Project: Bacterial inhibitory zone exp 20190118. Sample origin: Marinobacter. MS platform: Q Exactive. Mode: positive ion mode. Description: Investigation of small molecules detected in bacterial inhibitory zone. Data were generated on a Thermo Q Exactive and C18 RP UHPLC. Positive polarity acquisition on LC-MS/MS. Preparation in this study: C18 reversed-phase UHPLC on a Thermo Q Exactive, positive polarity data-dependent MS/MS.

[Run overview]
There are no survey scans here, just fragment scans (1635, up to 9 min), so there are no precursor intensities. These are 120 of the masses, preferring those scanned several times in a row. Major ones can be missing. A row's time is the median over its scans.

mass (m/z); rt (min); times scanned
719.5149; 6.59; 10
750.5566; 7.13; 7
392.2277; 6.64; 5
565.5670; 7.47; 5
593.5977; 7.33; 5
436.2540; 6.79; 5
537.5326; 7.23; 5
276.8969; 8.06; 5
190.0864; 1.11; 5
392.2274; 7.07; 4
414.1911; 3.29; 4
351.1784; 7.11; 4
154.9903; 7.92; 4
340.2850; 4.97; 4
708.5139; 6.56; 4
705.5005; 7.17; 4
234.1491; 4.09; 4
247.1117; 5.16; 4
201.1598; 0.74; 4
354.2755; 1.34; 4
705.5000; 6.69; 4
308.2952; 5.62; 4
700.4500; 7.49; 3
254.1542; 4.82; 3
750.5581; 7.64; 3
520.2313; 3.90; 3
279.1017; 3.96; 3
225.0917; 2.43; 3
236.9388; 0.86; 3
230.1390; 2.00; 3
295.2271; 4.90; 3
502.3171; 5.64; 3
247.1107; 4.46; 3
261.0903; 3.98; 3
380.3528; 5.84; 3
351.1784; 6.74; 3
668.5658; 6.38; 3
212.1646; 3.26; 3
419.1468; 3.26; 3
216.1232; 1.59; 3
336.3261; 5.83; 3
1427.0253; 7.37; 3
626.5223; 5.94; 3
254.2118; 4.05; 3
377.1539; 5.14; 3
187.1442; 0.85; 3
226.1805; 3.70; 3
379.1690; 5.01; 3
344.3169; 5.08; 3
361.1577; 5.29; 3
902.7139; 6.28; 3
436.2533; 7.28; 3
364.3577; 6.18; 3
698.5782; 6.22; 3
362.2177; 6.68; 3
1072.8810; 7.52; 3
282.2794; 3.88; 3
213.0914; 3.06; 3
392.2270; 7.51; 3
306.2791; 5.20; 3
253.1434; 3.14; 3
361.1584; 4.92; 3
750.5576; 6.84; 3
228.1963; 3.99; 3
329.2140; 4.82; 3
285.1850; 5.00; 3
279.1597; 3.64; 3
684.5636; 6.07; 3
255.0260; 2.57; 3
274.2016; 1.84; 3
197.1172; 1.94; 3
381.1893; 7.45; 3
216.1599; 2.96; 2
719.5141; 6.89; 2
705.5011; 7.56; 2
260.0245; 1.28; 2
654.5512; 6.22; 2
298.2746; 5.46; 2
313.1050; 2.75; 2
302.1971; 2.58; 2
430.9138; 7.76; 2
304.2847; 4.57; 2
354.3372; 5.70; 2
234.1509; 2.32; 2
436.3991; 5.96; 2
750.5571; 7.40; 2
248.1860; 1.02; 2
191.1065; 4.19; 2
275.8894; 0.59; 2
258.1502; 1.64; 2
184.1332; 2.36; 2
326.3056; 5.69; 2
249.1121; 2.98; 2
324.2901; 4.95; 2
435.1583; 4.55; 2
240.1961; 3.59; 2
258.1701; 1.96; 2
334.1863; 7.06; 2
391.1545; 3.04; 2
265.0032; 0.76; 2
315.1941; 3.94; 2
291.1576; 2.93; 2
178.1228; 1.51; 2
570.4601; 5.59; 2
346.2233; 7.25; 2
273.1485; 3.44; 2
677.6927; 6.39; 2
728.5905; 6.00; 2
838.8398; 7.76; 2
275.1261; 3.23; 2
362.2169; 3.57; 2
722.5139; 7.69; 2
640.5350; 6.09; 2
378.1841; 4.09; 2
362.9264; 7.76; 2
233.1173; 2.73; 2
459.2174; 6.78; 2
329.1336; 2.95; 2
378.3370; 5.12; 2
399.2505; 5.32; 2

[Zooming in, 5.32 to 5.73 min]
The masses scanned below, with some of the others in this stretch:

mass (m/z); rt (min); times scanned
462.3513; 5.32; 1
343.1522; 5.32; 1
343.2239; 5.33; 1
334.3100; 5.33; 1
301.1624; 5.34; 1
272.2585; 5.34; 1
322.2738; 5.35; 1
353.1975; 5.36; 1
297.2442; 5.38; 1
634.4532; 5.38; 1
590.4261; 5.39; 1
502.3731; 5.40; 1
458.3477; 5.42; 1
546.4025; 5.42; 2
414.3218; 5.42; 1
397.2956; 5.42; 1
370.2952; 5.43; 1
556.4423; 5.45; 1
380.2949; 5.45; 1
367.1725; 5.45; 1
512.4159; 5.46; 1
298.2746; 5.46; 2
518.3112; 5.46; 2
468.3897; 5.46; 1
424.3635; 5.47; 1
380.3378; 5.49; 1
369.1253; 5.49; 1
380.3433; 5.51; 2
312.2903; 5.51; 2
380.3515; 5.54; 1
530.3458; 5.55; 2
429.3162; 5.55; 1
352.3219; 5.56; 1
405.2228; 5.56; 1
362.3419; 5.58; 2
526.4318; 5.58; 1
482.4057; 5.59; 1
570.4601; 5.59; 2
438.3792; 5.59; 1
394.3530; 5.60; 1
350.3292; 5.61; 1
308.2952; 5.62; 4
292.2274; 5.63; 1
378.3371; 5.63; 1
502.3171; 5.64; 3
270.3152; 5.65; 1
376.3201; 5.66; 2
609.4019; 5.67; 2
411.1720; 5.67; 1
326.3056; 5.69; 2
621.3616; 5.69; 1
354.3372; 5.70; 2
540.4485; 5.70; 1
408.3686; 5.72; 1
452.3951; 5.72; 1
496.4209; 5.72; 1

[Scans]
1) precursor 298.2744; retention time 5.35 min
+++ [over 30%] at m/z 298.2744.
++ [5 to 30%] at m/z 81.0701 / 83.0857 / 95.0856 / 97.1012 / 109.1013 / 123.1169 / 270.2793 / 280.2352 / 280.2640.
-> Assigned ions: 270.2793 C17H36NO+, 95.0856 C7H11+, 81.0701 C6H9+. Ion formula C18H36NO2+; adduct and structure open. (p = 1.00)

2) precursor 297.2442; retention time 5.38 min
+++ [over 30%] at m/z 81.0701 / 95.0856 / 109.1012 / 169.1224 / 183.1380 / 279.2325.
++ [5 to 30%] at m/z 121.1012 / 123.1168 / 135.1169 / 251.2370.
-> Fragment formulas: 279.2325 C18H31O2+, 183.1380 C11H19O2+, 95.0856 C7H11+, 81.0701 C6H9+. Ion formula C18H33O3+; adduct and structure open. (p = 1.00)

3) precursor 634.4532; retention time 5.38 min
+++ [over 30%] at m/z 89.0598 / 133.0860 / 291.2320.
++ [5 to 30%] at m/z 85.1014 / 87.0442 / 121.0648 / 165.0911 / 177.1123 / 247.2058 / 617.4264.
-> Fragments: 133.0860 C6H13O3+, 89.0598 C4H9O2+. Putatively Nonoxynol-9 (C33H60O10, [M+NH4]+): CCCCCCCCCc1ccc(OCCOCCOCCOCCOCCOCCOCCOCCOCCO)cc1. Compound class: Benzenoids / Phenol ethers.

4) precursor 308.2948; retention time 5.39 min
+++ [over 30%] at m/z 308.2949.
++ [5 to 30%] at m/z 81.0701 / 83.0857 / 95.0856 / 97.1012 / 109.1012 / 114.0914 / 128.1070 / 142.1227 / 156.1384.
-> Fragment formulas: 142.1227 C8H16NO+, 128.1070 C7H14NO+, 114.0914 C6H12NO+, 95.0856 C7H11+, 83.0857 C6H11+, 81.0701 C6H9+. C20H38NO+; most likely C20H37NO as [M+H]+. No structure assigned. (p = 0.78)

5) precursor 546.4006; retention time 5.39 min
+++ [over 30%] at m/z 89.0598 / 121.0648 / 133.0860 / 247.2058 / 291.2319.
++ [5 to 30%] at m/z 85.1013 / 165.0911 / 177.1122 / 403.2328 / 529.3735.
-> Mass differences fit NH3 to 529.3735. Assigned ions: 291.2319 C19H31O2+, 247.2058 C17H27O+, 121.0648 C8H9O+. Tentatively CCCCCCCCCc1ccc(OCCOCCOCCOCCOCCOCCOCCO)cc1 or a related isomer (C29H52O8, [M+NH4]+). (p = 0.52). Likely class: Benzene and substituted derivatives.
Chance of each structure for C29H52O8 [M+NH4]+:
- CCCCCCCCCc1ccc(OCCOCCOCCOCCOCCOCCOCCO)cc1 22%
- CCCCCCC(C)(C)c1ccc(OCCOCCOCCOCCOCCOCCOCCO)cc1 18%
- none of these 60%

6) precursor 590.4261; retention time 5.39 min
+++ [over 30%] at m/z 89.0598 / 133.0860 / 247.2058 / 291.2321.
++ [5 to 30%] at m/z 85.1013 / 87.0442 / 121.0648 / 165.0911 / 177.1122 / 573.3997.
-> Mass differences fit NH3 to 573.3997. Tentatively CCCCCCCCCc1ccc(OCCOCCOCCOCCOCCOCCOCCOCCO)cc1 or a related isomer (C31H56O9, [M+NH4]+). (p = 0.52).
Chance of each structure for C31H56O9 [M+NH4]+:
- CCCCCCCCCc1ccc(OCCOCCOCCOCCOCCOCCOCCOCCO)cc1 30%
- CCCCCCC(C)(C)c1ccc(OCCOCCOCCOCCOCCOCCOCCOCCO)cc1 20%
- none of these 50%

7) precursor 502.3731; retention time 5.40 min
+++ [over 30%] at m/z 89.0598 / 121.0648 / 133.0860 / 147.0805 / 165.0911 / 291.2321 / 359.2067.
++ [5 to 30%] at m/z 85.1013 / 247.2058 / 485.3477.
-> Mass differences fit NH3 to 485.3477. Fragments: 359.2067 C18H31O7+, 121.0648 C8H9O+. C27H52NO7+; most likely C27H48O7 as [M+NH4]+. No structure assigned. (p = 1.00). Likely class: Benzene and substituted derivatives.
Chance of each structure for C27H48O7 [M+NH4]+:
- CCCCCCC(C)(C)c1ccc(OCCOCCOCCOCCOCCOCCO)cc1 21%
- CCCCCCCCCc1ccc(OCCOCCOCCOCCOCCOCCO)cc1 14%
- none of these 65%

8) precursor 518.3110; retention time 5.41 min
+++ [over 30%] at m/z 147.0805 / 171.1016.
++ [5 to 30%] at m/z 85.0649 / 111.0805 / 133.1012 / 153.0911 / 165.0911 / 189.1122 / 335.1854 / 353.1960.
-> C29H44NO7+; most likely C29H40O7 as [M+NH4]+. No structure assigned. A better scan would help confirm this. (p = 0.88)

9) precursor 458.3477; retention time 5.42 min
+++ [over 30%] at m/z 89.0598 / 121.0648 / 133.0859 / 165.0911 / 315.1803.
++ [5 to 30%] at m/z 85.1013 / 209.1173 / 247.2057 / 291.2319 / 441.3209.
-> Mass differences fit NH3 to 441.3209. Peaks explained: 315.1803 C16H27O6+, 165.0911 C10H13O2+, 121.0648 C8H9O+. C25H48NO6+; most likely C25H44O6 as [M+NH4]+. No structure assigned. (p = 1.00).
Chance of each structure for C25H44O6 [M+NH4]+:
- CCCCCCC(C)(C)c1ccc(OCCOCCOCCOCCOCCO)cc1 28%
- CCCCCCCCCc1ccc(OCCOCCOCCOCCOCCO)cc1 14%
- none of these 58%

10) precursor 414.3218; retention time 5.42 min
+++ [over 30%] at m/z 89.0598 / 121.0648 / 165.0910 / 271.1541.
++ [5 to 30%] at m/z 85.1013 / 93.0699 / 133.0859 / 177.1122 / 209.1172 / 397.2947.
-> Assigned ions: 271.1541 C14H23O5+, 165.0910 C10H13O2+, 121.0648 C8H9O+. C23H44NO5+; most likely C23H40O5 as [M+NH4]+. No structure assigned. (p = 1.00)

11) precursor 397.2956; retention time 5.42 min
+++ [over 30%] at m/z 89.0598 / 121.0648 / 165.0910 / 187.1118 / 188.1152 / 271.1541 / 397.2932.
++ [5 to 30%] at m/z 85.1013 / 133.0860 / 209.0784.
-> Appears at about the same time as scan 10, and together they fit one molecule, C23H40O5, as [M+NH4]+ there and [M+H]+ here. That would make the ion C23H41O5+.
Chance of each structure for C23H40O5 [M+H]+:
- CC(C)CCCCCCc1ccc(OCCOCCOCCOCCO)cc1 17%
- nonoxynol 4, CCCCCCCCCc1ccc(OCCOCCOCCOCCO)cc1 13%
- 2-[2-[2-[2-(2-nonylphenoxy)ethoxy]ethoxy]ethoxy]ethanol, CCCCCCCCCc1ccccc1OCCOCCOCCOCCO 5%
- CCCCCCC(C)(C)c1ccc(OCCOCCOCCOCCO)cc1 3%
- none of these 62%

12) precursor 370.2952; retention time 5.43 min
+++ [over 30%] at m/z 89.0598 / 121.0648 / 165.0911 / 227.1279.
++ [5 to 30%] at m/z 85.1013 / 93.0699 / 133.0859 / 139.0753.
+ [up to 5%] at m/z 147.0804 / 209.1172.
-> Peaks explained: 227.1279 C12H19O4+, 165.0911 C10H13O2+, 121.0648 C8H9O+. C21H40NO4+; most likely C21H36O4 as [M+NH4]+. No structure assigned. (p = 0.99). Likely class: Phenol ethers.
Chance of each structure for C21H36O4 [M+NH4]+:
- CCCCCCC(C)(C)c1ccc(OCCOCCOCCO)cc1 29%
- none of these 71%

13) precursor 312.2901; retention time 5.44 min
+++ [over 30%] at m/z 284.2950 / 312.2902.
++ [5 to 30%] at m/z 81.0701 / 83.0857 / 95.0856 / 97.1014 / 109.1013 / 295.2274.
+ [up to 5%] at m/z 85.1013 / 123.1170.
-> Peaks explained: 284.2950 C18H38NO+, 109.1013 C8H13+, 97.1014 C7H13+, 95.0856 C7H11+, 83.0857 C6H11+, 81.0701 C6H9+. Ion formula C19H38NO2+; adduct and structure open. (p = 1.00)

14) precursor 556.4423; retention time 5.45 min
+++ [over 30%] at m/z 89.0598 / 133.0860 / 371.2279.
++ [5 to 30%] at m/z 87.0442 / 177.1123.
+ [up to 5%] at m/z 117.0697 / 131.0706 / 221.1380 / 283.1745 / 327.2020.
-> Fragment formulas: 133.0860 C6H13O3+, 89.0598 C4H9O2+. [M+NH4]+ of C28H58O9; probably Octaethylene glycol monododecyl ether, CCCCCCCCCCCCOCCOCCOCCOCCOCCOCCOCCOCCO or a near isomer. (p = 0.74) Likely class: Organooxygen compounds.

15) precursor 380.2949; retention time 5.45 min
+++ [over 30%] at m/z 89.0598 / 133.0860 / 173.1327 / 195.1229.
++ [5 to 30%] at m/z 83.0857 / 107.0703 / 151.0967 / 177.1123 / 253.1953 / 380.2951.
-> Ion formula C26H38NO+; adduct and structure open. A better scan would help confirm this. Much of the strong signal is not assigned to this ion.

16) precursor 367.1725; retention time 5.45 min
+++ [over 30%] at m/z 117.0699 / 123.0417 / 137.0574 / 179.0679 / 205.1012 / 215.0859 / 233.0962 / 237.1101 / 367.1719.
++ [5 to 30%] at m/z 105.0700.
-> C17H28NaO7+; most likely C17H28O7 as [M+Na]+. No structure assigned. A better scan would help confirm this. (p = 0.78)

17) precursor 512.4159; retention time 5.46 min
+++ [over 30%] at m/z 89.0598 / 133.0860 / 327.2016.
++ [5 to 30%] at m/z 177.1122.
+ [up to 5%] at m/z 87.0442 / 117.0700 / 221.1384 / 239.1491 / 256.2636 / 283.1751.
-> Fragment formulas: 133.0860 C6H13O3+, 89.0598 C4H9O2+. C26H58NO8+; most likely C26H54O8 as [M+NH4]+. No structure assigned. (p = 0.96)

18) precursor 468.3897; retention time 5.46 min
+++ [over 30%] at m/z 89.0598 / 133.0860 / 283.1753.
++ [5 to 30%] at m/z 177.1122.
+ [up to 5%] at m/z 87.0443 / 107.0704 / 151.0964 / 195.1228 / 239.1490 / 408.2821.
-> Assigned product ions: 283.1753 C12H27O7+, 195.1228 C8H19O5+. C24H54NO7+; most likely C24H50O7 as [M+NH4]+. No structure assigned. (p = 0.84). Likely class: Organooxygen compounds.
Chance of each structure for C24H50O7 [M+NH4]+:
- Hexaethylene glycol monododecyl ether, CCCCCCCCCCCCOCCOCCOCCOCCOCCOCCO 38%
- CCCCCCCCCCC(C)OCCOCCOCCOCCOCCOCCO (in silico) 5%
- none of these 57%

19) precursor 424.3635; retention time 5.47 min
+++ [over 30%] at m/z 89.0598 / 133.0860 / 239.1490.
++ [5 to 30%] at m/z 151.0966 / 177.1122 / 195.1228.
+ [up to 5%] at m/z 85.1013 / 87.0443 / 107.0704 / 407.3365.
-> Fragments: 239.1490 C10H23O6+, 195.1228 C8H19O5+, 151.0966 C6H15O4+. [M+NH4]+ of C22H46O6; probably Laureth-5, CCCCCCCCCCCCOCCOCCOCCOCCOCCO or a near isomer. (p = 0.80) Likely class: Organooxygen compounds.

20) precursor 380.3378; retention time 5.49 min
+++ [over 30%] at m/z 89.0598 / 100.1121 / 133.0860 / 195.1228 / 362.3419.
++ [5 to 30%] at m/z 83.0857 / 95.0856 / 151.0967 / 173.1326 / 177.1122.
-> Peaks explained: 195.1228 C8H19O5+, 173.1326 C13H17+, 151.0967 C6H15O4+, 95.0856 C7H11+, 83.0857 C6H11+. Ion formula C20H46NO5+; adduct and structure open. (p = 0.99) Likely class: Organooxygen compounds.

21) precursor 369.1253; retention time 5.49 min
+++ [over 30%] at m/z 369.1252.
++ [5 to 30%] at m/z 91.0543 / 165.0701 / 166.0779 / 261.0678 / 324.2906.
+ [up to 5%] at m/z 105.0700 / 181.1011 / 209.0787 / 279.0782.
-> Peaks explained: 279.0782 C14H16O4P+, 261.0678 C14H14O3P+, 181.1011 C14H13+, 165.0701 C13H9+, 105.0700 C8H9+, 91.0543 C7H7+. C21H22O4P+; most likely C21H21O4P as [M+H]+. No structure assigned. (p = 1.00) Likely class: Organic phosphoric acids and derivatives.

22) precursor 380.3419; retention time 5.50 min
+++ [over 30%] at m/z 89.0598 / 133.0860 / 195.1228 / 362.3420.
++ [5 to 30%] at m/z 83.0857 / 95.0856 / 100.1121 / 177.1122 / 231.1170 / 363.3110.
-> Low-mass fragments fit 100.1121 C6H14N+, 95.0856 C7H11+, 89.0598 C4H9O2+, 83.0857 C6H11+. Commonly read as 89.0598 (polyethylene glycol unit), though other structures fit. No confident formula. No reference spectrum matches.

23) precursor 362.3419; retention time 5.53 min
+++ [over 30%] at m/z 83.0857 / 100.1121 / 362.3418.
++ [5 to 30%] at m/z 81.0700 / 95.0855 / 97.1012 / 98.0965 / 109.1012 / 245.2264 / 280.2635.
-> Assigned ions: 100.1121 C6H14N+, 95.0855 C7H11+, 83.0857 C6H11+. Ion formula C24H44NO+; adduct and structure open. (p = 1.00)

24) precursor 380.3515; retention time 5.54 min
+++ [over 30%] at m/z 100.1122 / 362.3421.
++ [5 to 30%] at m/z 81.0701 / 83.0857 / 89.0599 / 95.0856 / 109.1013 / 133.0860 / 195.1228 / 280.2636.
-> Mass differences fit H2O to 362.3421. Assigned product ions: 362.3421 C24H44NO+, 100.1122 C6H14N+. C24H46NO2+; most likely C24H45NO2 as [M+H]+. No structure assigned. (p = 0.87)

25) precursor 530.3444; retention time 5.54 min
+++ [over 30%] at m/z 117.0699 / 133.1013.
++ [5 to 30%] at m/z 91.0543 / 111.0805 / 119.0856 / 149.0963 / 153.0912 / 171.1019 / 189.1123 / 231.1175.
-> C31H48NO6+; most likely C31H44O6 as [M+NH4]+. No structure assigned. (p = 0.77) Likely class: Benzene and substituted derivatives. A better scan would help confirm this.

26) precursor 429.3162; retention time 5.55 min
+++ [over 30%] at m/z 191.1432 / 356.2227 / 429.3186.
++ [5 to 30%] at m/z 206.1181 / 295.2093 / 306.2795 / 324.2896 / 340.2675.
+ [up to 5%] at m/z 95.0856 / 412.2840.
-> Ion formula probably C22H46NaO6+. This ion alone may not settle the call. (p = 0.54)

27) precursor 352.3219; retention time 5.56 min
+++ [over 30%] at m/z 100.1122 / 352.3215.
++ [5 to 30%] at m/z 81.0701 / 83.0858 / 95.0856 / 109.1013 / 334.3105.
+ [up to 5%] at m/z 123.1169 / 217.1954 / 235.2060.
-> Peaks explained: 334.3105 C22H40NO+, 100.1122 C6H14N+, 83.0858 C6H11+. C22H42NO2+; most likely C22H41NO2 as [M+H]+. No structure assigned. (p = 0.85)

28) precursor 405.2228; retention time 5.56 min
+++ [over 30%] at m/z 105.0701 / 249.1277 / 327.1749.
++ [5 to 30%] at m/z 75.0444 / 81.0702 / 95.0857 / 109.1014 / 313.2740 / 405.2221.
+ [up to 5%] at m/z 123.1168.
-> Mass differences fit C6H6 to 327.1749. Peaks explained: 327.1749 C24H23O+, 105.0701 C8H9+. Ion formula probably C30H29O+. (p = 0.67)

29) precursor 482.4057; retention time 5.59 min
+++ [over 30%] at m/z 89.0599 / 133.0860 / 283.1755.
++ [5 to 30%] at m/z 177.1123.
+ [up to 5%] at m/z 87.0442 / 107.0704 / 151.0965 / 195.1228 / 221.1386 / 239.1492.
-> Assigned ions: 283.1755 C12H27O7+, 239.1492 C10H23O6+, 195.1228 C8H19O5+. C25H56NO7+; most likely C25H52O7 as [M+NH4]+. No structure assigned. (p = 0.89). Likely class: Organooxygen compounds.
Chance of each structure for C25H52O7 [M+NH4]+:
- CCCCCCCCCCCCCOCCOCCOCCOCCOCCOCCO 27%
- CCCCCCCCCCCC(C)OCCOCCOCCOCCOCCOCCO (in silico) 8%
- none of these 65%

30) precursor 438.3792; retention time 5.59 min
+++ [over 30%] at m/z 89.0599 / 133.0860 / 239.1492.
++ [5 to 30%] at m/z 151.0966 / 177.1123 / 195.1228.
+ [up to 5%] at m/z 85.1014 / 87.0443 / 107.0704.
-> Peaks explained: 239.1492 C10H23O6+, 195.1228 C8H19O5+, 151.0966 C6H15O4+. C23H52NO6+; most likely C23H48O6 as [M+NH4]+. No structure assigned. (p = 0.89). Likely class: Organooxygen compounds.
Chance of each structure for C23H48O6 [M+NH4]+:
- 2-[2-[2-[2-(2-tridecoxyethoxy)ethoxy]ethoxy]ethoxy]ethanol, CCCCCCCCCCCCCOCCOCCOCCOCCOCCO 20%
- CCCCCCCCCCCC(C)OCCOCCOCCOCCOCCO (in silico) 11%
- none of these 69%

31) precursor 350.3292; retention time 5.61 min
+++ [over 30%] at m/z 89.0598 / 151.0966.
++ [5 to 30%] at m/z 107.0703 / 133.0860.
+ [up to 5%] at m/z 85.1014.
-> Low-mass fragments fit 107.0703 C4H11O3+, 89.0598 C4H9O2+. Commonly read as 89.0598 (polyethylene glycol unit), though other structures fit. No confident formula. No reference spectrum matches.

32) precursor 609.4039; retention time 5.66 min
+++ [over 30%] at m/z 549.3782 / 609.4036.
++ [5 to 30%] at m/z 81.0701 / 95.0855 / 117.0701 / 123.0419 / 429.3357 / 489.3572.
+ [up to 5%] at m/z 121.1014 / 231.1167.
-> Low-mass fragments fit 121.1014 C9H13+, 117.0701 C9H9+, 95.0855 C7H11+, 81.0701 C6H9+. No confident formula. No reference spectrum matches.

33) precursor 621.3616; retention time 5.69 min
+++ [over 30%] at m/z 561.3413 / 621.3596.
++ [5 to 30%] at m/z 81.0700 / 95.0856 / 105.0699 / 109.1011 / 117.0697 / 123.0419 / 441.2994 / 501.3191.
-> Mass differences fit C2H4O2 to 561.3413, C6H12O6 to 441.2994. Low-mass fragments fit 117.0697 C9H9+, 109.1011 C8H13+, 105.0699 C8H9+, 95.0856 C7H11+, 81.0700 C6H9+. No confident formula. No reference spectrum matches.

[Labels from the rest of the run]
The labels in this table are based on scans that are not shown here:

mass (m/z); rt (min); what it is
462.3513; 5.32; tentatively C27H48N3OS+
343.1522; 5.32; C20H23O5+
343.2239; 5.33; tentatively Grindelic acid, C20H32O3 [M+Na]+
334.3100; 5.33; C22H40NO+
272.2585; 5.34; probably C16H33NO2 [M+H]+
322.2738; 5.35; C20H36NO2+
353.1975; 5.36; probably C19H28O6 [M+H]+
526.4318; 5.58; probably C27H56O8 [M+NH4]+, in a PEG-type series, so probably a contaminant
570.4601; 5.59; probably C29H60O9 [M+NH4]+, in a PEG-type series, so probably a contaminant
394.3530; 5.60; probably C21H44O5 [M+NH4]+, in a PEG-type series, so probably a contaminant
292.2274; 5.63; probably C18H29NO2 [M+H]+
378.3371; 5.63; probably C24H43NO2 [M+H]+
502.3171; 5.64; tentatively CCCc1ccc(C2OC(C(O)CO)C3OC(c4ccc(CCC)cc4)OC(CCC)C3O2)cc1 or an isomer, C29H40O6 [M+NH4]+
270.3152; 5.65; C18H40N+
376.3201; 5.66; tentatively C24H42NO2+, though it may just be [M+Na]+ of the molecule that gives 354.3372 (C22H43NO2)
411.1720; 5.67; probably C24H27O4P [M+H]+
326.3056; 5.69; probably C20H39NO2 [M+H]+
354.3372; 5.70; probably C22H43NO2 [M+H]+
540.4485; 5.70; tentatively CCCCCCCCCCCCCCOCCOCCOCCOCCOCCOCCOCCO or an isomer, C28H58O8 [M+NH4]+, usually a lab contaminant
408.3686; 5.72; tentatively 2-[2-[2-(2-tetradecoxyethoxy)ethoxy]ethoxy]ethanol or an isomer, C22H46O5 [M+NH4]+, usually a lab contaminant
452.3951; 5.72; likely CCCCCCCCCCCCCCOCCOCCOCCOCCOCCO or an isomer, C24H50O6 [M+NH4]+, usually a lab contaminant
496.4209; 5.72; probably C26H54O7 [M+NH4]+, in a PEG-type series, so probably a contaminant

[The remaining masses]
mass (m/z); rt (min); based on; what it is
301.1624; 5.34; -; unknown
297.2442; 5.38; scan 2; C18H33O3+
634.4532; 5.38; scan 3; putatively Nonoxynol-9, C33H60O10 [M+NH4]+, usually a lab contaminant
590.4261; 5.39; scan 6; tentatively CCCCCCCCCc1ccc(OCCOCCOCCOCCOCCOCCOCCOCCO)cc1 or an isomer, C31H56O9 [M+NH4]+, usually a lab contaminant
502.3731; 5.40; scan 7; probably C27H48O7 [M+NH4]+
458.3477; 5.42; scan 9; probably C25H44O6 [M+NH4]+
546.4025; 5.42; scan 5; tentatively CCCCCCCCCc1ccc(OCCOCCOCCOCCOCCOCCOCCO)cc1 or an isomer, C29H52O8 [M+NH4]+, usually a lab contaminant
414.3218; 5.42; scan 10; probably C23H40O5 [M+NH4]+
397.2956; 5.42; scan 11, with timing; probably [M+H]+ of the molecule that gives 414.3218 (C23H40O5)
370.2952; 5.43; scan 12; probably C21H36O4 [M+NH4]+
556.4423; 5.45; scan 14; likely Octaethylene glycol monododecyl ether or an isomer, C28H58O9 [M+NH4]+, usually a lab contaminant
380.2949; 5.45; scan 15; probably C26H38NO+ (the spectrum may be mixed)
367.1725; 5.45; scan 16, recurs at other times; probably C17H28O7 [M+Na]+ (perhaps background, or a peak's tail)
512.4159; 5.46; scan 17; probably C26H54O8 [M+NH4]+, in a PEG-type series, so probably a contaminant
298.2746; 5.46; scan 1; C18H36NO2+
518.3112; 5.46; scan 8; probably C29H40O7 [M+NH4]+
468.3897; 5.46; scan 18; probably C24H50O7 [M+NH4]+, in a PEG-type series, so probably a contaminant
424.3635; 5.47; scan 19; likely Laureth-5 or an isomer, C22H46O6 [M+NH4]+, usually a lab contaminant
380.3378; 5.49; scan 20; C20H46NO5+, in a PEG-type series, so probably a contaminant
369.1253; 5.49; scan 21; probably C21H21O4P [M+H]+
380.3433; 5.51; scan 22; unknown
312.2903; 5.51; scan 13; C19H38NO2+
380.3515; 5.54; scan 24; probably C24H45NO2 [M+H]+
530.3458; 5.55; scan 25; probably C31H44O6 [M+NH4]+
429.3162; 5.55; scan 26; tentatively C22H46NaO6+
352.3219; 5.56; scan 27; probably C22H41NO2 [M+H]+
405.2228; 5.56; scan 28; tentatively C30H29O+
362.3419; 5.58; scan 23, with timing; probably [M+H-H2O]+ of the molecule that gives 380.3515 (C24H45NO2)
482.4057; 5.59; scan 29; probably C25H52O7 [M+NH4]+, in a PEG-type series, so probably a contaminant
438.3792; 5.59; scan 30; probably C23H48O6 [M+NH4]+, in a PEG-type series, so probably a contaminant
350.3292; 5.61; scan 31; unknown
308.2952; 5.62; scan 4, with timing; probably [M+H-H2O]+ of the molecule that gives 326.3056 (C20H39NO2)
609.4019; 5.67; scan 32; unknown
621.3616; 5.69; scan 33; unknown

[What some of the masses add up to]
- At 5.42 min, 2 masses probably come from one molecule, C23H40O5: 414.3218 [M+NH4]+ and 397.2956 [M+H]+.
- At 5.54 min, 2 masses probably come from one molecule, C24H45NO2: 380.3515 [M+H]+ and 362.3419 [M+H-H2O]+.
- At 5.69 min, 2 masses probably come from one molecule, C20H39NO2: 326.3056 [M+H]+ and 308.2952 [M+H-H2O]+.